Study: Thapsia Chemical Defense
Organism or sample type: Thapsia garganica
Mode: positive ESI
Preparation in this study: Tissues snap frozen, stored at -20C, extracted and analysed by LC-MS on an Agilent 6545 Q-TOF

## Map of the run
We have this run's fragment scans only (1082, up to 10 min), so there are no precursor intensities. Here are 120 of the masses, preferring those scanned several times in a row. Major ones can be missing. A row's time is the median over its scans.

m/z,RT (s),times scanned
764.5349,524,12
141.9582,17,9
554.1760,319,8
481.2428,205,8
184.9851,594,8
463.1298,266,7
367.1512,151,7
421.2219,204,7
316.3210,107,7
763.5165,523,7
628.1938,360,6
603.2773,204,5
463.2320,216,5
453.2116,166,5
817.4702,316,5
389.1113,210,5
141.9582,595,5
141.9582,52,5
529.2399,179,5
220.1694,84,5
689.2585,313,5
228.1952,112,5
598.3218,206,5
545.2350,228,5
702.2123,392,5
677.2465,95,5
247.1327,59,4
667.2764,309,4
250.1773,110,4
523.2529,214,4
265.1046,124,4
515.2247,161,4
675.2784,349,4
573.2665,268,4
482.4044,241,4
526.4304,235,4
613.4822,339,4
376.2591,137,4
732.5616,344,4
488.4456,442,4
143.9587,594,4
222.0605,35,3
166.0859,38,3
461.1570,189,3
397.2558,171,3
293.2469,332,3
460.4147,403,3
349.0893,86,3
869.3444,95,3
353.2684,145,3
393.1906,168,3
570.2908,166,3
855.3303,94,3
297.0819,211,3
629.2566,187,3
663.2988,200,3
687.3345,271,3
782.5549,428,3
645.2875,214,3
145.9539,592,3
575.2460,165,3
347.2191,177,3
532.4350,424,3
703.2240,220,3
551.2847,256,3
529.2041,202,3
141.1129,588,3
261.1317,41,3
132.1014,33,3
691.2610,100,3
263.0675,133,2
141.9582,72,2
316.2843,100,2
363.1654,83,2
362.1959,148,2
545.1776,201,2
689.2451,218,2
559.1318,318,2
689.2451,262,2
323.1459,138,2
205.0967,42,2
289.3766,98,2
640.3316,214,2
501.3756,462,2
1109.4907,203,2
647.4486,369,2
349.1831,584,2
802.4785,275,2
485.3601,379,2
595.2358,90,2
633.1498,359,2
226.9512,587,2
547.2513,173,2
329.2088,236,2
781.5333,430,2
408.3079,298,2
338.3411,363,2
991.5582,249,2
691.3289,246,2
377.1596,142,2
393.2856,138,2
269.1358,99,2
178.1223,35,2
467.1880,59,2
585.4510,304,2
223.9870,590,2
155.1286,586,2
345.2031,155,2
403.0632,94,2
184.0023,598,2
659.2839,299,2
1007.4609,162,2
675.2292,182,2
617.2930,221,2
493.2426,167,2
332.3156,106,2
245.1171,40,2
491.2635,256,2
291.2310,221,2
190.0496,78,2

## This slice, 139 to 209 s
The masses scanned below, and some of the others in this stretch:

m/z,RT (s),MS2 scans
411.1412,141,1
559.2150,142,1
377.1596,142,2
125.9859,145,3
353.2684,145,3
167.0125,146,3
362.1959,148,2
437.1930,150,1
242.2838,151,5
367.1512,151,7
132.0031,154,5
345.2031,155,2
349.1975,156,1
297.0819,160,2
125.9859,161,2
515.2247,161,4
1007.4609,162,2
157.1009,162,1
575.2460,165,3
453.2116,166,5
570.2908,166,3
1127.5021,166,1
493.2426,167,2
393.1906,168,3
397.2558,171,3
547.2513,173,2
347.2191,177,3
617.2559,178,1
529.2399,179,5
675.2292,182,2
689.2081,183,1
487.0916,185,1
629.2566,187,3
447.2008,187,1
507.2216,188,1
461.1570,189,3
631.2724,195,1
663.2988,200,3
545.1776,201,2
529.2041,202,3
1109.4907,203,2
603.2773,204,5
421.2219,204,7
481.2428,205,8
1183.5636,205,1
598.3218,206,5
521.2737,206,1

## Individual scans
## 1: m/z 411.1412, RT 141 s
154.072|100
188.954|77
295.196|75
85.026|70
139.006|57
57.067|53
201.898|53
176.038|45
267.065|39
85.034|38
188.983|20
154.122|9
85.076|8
Ion formula probably C21H24NaO7+. A better scan would help confirm this. Much of the strong signal is not assigned to this ion.

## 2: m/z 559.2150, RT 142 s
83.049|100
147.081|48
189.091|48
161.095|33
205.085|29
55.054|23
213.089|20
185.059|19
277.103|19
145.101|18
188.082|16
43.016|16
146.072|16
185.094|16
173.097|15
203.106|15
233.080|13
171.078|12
Likely formula C27H36O11 ([M+Na]+, ion C27H36NaO11+). (p = 0.73).
Peak formulas, by exact mass: m/z 55.054 C4H7+ | m/z 83.049 C5H7O+ | m/z 145.101 C11H13+ | m/z 146.072 C10H10O+• | m/z 147.081 C10H11O+ | m/z 161.095 C11H13O+ | m/z 171.078 C10H12NaO+ | m/z 185.059 C12H9O2+ | m/z 188.082 C12H12O2+• | m/z 189.091 C12H13O2+ | m/z 203.106 C13H15O2+ | m/z 205.085 C12H13O3+ | m/z 233.080 C13H13O4+ | m/z 277.103 C13H18NaO5+

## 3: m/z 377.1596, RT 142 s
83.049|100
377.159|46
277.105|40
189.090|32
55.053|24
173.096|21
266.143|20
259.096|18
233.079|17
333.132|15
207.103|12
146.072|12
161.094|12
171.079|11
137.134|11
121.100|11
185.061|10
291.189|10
Likely formula C20H24O7 ([M+H]+, ion C20H25O7+). (p = 0.80).
Peak formulas, by exact mass: m/z 55.053 C4H7+ | m/z 83.049 C5H7O+ | m/z 121.100 C9H13+ | m/z 146.072 C10H10O+• | m/z 171.079 C12H11O+ | m/z 173.096 C12H13O+ | m/z 185.061 C12H9O2+ | m/z 189.090 C12H13O2+ | m/z 233.079 C13H13O4+ | m/z 259.096 C15H15O4+ | m/z 277.105 C15H17O5+ | m/z 333.132 C18H21O6+ (loss of C2H4O) | m/z 377.159 precursor

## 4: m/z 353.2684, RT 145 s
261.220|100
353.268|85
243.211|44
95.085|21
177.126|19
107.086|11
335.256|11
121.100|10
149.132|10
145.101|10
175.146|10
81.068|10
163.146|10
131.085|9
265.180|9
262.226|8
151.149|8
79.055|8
Probably MG 18:3, C21H36O4, as [M+H]+. (p = 0.82).
Peak formulas, by exact mass: m/z 81.068 C6H9+ | m/z 95.085 C7H11+ | m/z 107.086 C8H11+ | m/z 131.085 C10H11+ | m/z 145.101 C11H13+ | m/z 149.132 C11H17+ | m/z 175.146 C13H19+ | m/z 177.126 C12H17O+ | m/z 243.211 C18H27+ | m/z 261.220 C18H29O+ (loss of C3H8O3) | m/z 265.180 C16H25O3+ (loss of C5H12O) | m/z 335.256 C21H35O3+ (loss of H2O) | m/z 353.268 precursor

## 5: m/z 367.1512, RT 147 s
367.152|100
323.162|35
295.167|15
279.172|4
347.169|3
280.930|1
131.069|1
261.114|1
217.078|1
Ion formula probably C20H24NaO5+. (p = 0.53).
Peak formulas, by exact mass: m/z 323.162 C19H24NaO3+ (loss of CO2) | m/z 367.152 precursor

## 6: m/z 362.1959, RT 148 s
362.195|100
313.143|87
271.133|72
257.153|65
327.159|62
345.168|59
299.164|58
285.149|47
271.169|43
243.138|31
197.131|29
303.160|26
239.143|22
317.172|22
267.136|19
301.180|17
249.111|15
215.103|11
Reads as calcium adduct ion (CaC16H34O6+). (p = 0.81)

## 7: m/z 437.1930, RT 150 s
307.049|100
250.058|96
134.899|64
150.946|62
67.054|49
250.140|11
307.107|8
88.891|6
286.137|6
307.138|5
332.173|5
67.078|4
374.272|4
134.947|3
Ion formula probably C24H30NaO6+. A better scan would help confirm this. Much of the strong signal is not assigned to this ion.

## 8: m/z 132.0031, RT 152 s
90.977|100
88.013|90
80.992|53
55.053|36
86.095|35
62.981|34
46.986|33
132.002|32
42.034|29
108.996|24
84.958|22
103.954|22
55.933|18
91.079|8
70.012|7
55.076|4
Reads as salt cluster ion (C3H4NO2Na2+). A better scan would help confirm this. (p = 0.95)

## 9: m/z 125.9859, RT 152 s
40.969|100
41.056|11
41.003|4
Reads as inorganic or metal-containing ion. A better scan would help confirm this. (p = 0.75)

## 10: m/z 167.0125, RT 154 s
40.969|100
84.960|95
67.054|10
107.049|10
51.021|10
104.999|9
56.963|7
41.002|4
Reads as inorganic or metal-containing ion. (p = 0.80)

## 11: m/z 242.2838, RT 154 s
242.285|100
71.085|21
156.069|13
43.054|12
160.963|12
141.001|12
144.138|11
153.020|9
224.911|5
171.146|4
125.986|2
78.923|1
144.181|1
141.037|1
Ion formula C16H36N+; adduct and structure open.

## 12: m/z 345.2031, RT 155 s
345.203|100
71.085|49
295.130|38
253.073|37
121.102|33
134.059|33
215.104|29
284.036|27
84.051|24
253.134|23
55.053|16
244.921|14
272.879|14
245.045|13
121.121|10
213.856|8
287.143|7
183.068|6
Ion formula probably C19H30NaO4+. Another ion of the same compound would help confirm this.

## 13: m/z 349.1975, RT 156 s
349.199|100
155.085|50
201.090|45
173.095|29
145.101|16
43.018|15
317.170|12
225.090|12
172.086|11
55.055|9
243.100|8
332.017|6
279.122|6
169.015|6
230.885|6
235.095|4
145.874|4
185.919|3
Neutral losses: CH4O to 317.170. By mass alone: 155.085 C12H11+, 145.101 C11H13+, 55.055 C4H7+, 43.018 C2H3O+.

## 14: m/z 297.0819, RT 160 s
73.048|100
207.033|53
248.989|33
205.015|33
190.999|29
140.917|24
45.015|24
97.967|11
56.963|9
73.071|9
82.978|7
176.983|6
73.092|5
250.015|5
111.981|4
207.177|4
Reads as siloxane background ion. (p = 0.95)

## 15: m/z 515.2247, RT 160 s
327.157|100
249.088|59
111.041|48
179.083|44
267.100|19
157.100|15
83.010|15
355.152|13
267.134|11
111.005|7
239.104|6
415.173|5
Likely formula C26H36O9 ([M+Na]+, ion C26H36NaO9+). Another ion of the same compound would help confirm this. (p = 0.74).
Peak formulas, by exact mass: m/z 83.010 C2H4NaO2+ | m/z 111.005 C3H4NaO3+ | m/z 111.041 C4H8NaO2+ | m/z 157.100 C12H13+ | m/z 239.104 C14H16NaO2+ | m/z 267.134 C16H20NaO2+

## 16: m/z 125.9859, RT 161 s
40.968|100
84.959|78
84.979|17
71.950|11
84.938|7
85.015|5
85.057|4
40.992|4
Reads as inorganic or metal-containing ion. (p = 0.80)

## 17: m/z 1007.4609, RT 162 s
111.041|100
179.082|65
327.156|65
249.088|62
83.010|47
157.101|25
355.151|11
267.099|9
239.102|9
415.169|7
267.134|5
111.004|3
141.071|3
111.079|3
Comes out with scan 15, and the two masses fit one molecule, C26H36O9, as [M+Na]+ there and [2M+Na]+ here. So this ion is probably C52H72NaO18+.
Peak formulas, by exact mass: m/z 83.010 C2H4NaO2+ | m/z 111.041 C4H8NaO2+ | m/z 157.101 C12H13+ | m/z 249.088 C15H14NaO2+ | m/z 267.134 C16H20NaO2+

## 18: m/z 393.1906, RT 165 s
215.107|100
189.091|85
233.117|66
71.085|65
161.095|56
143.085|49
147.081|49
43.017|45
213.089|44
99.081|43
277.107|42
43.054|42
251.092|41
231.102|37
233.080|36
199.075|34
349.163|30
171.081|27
Likely formula C21H28O7 ([M+H]+, ion C21H29O7+). (p = 0.74).
Peak formulas, by exact mass: m/z 43.017 C2H3O+ | m/z 43.054 C3H7+ | m/z 71.085 C5H11+ | m/z 99.081 C6H11O+ | m/z 143.085 C11H11+ | m/z 147.081 C10H11O+ | m/z 161.095 C11H13O+ | m/z 171.081 C12H11O+ | m/z 189.091 C12H13O2+ | m/z 199.075 C13H11O2+ | m/z 213.089 C14H13O2+ | m/z 215.107 C14H15O2+ | m/z 231.102 C14H15O3+ | m/z 233.080 C13H13O4+ | m/z 233.117 C14H17O3+ | m/z 251.092 C13H15O5+ | m/z 277.107 C15H17O5+ | m/z 349.163 C19H25O6+ (loss of C2H4O)

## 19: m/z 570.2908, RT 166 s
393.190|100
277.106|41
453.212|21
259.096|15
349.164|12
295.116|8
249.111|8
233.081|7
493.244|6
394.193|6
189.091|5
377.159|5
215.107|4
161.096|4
Likely formula C28H40O11 ([M+NH4]+, ion C28H44NO11+). (p = 0.99). Likely class: Carboxylic acids and derivatives.
Chance of each structure for C28H40O11 [M+NH4]+: CC=C(C)C(=O)OC1C(C)=C2C(C1OC(=O)CCCCC)C(C)(OC(C)=O)CC(O)C1(O)C2OC(=O)C1(C)O: 0.48 | other: 0.52
Peak formulas, by exact mass: m/z 161.096 C11H13O+ | m/z 189.091 C12H13O2+ | m/z 215.107 C14H15O2+ | m/z 233.081 C13H13O4+ | m/z 249.111 C14H17O4+ | m/z 259.096 C15H15O4+ | m/z 277.106 C15H17O5+ | m/z 295.116 C15H19O6+ | m/z 349.164 C19H25O6+ | m/z 377.159 C20H25O7+ | m/z 393.190 C21H29O7+ | m/z 453.212 C23H33O9+ | m/z 493.244 C26H37O9+ (loss of C2H7NO2)

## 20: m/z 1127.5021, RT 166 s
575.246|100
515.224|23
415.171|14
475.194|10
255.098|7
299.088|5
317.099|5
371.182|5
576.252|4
Comes out with scan 19, and together they fit one molecule, C28H40O11, as [M+NH4]+ there and [2M+Na]+ here. The ion is then C56H80NaO22+.

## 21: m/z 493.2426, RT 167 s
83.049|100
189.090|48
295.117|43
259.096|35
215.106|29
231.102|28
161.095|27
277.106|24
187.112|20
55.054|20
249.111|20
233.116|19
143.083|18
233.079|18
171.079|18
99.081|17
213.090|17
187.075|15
Likely formula C26H36O9 ([M+H]+, ion C26H37O9+). (p = 0.93).
Peak formulas, by exact mass: m/z 55.054 C4H7+ | m/z 83.049 C5H7O+ | m/z 99.081 C6H11O+ | m/z 161.095 C11H13O+ | m/z 171.079 C12H11O+ | m/z 187.075 C12H11O2+ | m/z 187.112 C13H15O+ | m/z 189.090 C12H13O2+ | m/z 213.090 C14H13O2+ | m/z 215.106 C14H15O2+ | m/z 231.102 C14H15O3+ | m/z 233.079 C13H13O4+ | m/z 233.116 C14H17O3+ | m/z 249.111 C14H17O4+ | m/z 259.096 C15H15O4+ | m/z 277.106 C15H17O5+ | m/z 295.117 C15H19O6+

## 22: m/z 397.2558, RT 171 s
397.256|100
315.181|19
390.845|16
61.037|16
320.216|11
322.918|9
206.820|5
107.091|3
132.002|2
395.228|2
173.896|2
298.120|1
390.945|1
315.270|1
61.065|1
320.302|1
Ion formula probably C22H37O6+. A better scan would help confirm this.

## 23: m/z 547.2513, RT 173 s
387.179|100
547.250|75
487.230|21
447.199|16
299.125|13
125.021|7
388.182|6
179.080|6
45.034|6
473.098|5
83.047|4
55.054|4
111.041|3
Likely formula C27H40O10 ([M+Na]+, ion C27H40NaO10+). (p = 0.83).
Peak formulas, by exact mass: m/z 45.034 C2H5O+ | m/z 83.047 C3H8NaO+ | m/z 125.021 C4H6NaO3+ | m/z 299.125 C16H20NaO4+ | m/z 547.250 precursor

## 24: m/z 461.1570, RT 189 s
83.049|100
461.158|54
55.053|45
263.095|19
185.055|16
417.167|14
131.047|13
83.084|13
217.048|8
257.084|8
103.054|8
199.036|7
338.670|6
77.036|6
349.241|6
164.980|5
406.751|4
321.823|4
Likely formula C25H26O7 ([M+Na]+, ion C25H26NaO7+). (p = 0.91).
Peak formulas, by exact mass: m/z 55.053 C4H7+ | m/z 83.049 C5H7O+ | m/z 103.054 C8H7+ | m/z 131.047 C7H8NaO+ | m/z 199.036 C10H8NaO3+ | m/z 417.167 C24H26NaO5+ (loss of CO2) | m/z 461.158 precursor

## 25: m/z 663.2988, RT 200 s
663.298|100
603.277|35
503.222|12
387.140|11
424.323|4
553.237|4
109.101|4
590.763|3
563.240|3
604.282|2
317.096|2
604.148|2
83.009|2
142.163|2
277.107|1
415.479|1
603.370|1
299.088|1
Ion formula C32H48NaO13+; adduct and structure open. (p = 0.99).
Peak formulas, by exact mass: m/z 83.009 C2H4NaO2+ | m/z 109.101 C8H13+ | m/z 277.107 C15H17O5+ | m/z 503.222 C25H36NaO9+ | m/z 663.298 precursor

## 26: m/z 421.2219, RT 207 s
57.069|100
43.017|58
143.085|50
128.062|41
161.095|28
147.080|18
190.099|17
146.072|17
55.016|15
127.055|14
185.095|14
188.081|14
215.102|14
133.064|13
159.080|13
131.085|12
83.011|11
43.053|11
Ion formula C23H33O7+; adduct and structure open. May be an in-source fragment. (p = 0.94).
Peak formulas, by exact mass: m/z 43.017 C2H3O+ | m/z 43.053 C3H7+ | m/z 57.069 C4H9+ | m/z 83.011 C4H3O2+ | m/z 127.055 C10H7+ | m/z 128.062 C10H8+• | m/z 131.085 C10H11+ | m/z 133.064 C9H9O+ | m/z 143.085 C11H11+ | m/z 146.072 C10H10O+• | m/z 147.080 C10H11O+ | m/z 159.080 C11H11O+ | m/z 161.095 C11H13O+ | m/z 185.095 C13H13O+ | m/z 190.099 C12H14O2+•

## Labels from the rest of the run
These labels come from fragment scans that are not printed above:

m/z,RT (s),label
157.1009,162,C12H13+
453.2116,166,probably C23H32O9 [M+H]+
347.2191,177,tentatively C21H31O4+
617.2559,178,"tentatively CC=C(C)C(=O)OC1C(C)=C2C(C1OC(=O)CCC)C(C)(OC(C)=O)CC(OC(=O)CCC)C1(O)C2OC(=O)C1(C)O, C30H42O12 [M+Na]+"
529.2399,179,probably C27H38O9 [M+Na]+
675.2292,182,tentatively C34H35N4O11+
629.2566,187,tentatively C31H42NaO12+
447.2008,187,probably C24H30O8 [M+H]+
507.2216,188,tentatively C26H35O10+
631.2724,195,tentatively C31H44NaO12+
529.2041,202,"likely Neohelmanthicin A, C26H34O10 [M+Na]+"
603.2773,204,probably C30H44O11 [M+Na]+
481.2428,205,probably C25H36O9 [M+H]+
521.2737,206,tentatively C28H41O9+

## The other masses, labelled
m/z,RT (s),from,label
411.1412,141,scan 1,tentatively C21H24NaO7+ (the spectrum may be mixed)
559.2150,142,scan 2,probably C27H36O11 [M+Na]+
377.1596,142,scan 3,probably C20H24O7 [M+H]+
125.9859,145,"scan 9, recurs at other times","probably an inorganic or metal-containing ion (perhaps background, or a peak's tail)"
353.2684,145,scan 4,"likely MG 18:3, C21H36O4 [M+H]+"
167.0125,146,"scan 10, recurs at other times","probably an inorganic or metal-containing ion (perhaps background, or a peak's tail)"
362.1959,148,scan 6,probably a calcium adduct ion
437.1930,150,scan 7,tentatively C24H30NaO6+ (the spectrum may be mixed)
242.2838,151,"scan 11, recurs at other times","probably C16H36N+ (perhaps background, or a peak's tail)"
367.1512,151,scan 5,tentatively C20H24NaO5+
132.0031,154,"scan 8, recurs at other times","probably a salt cluster ion (perhaps background, or a peak's tail)"
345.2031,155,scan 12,tentatively C19H30NaO4+
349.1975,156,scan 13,no label
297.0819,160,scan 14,probably a siloxane background ion
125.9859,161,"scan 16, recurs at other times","probably an inorganic or metal-containing ion (perhaps background, or a peak's tail)"
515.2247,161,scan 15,probably C26H36O9 [M+Na]+
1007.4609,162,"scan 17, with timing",probably [2M+Na]+ of the molecule that gives 515.2247 (C26H36O9)
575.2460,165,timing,probably [M+Na]+ of the molecule that gives 570.2908 (C28H40O11)
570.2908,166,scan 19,probably C28H40O11 [M+NH4]+
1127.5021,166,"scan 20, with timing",probably [2M+Na]+ of the molecule that gives 570.2908 (C28H40O11)
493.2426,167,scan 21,probably C26H36O9 [M+H]+
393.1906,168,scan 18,probably C21H28O7 [M+H]+
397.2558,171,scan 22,tentatively C22H37O6+
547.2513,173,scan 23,probably C27H40O10 [M+Na]+
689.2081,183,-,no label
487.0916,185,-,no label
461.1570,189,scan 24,probably C25H26O7 [M+Na]+
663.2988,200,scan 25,C32H48NaO13+
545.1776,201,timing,probably [M+K]+ of the molecule that gives 529.2041 (likely Neohelmanthicin A)
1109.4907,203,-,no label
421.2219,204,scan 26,C23H33O7+
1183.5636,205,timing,probably [2M+Na]+ of the molecule that gives 603.2773 (C30H44O11)
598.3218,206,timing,probably [M+NH4]+ of the molecule that gives 603.2773 (C30H44O11)

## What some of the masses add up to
- At 161 s, 2 masses probably come from one molecule, C26H36O9: 515.2247 [M+Na]+ and 1007.4609 [2M+Na]+.
- At 166 s, 3 masses probably come from one molecule, C28H40O11: 570.2908 [M+NH4]+, 575.2460 [M+Na]+ and 1127.5021 [2M+Na]+.
- At 202 s, 2 masses probably come from one molecule, likely Neohelmanthicin A (C26H34O10): 529.2041 [M+Na]+ and 545.1776 [M+K]+.
- At 204 s, 3 masses probably come from one molecule, C30H44O11: 603.2773 [M+Na]+, 598.3218 [M+NH4]+ and 1183.5636 [2M+Na]+.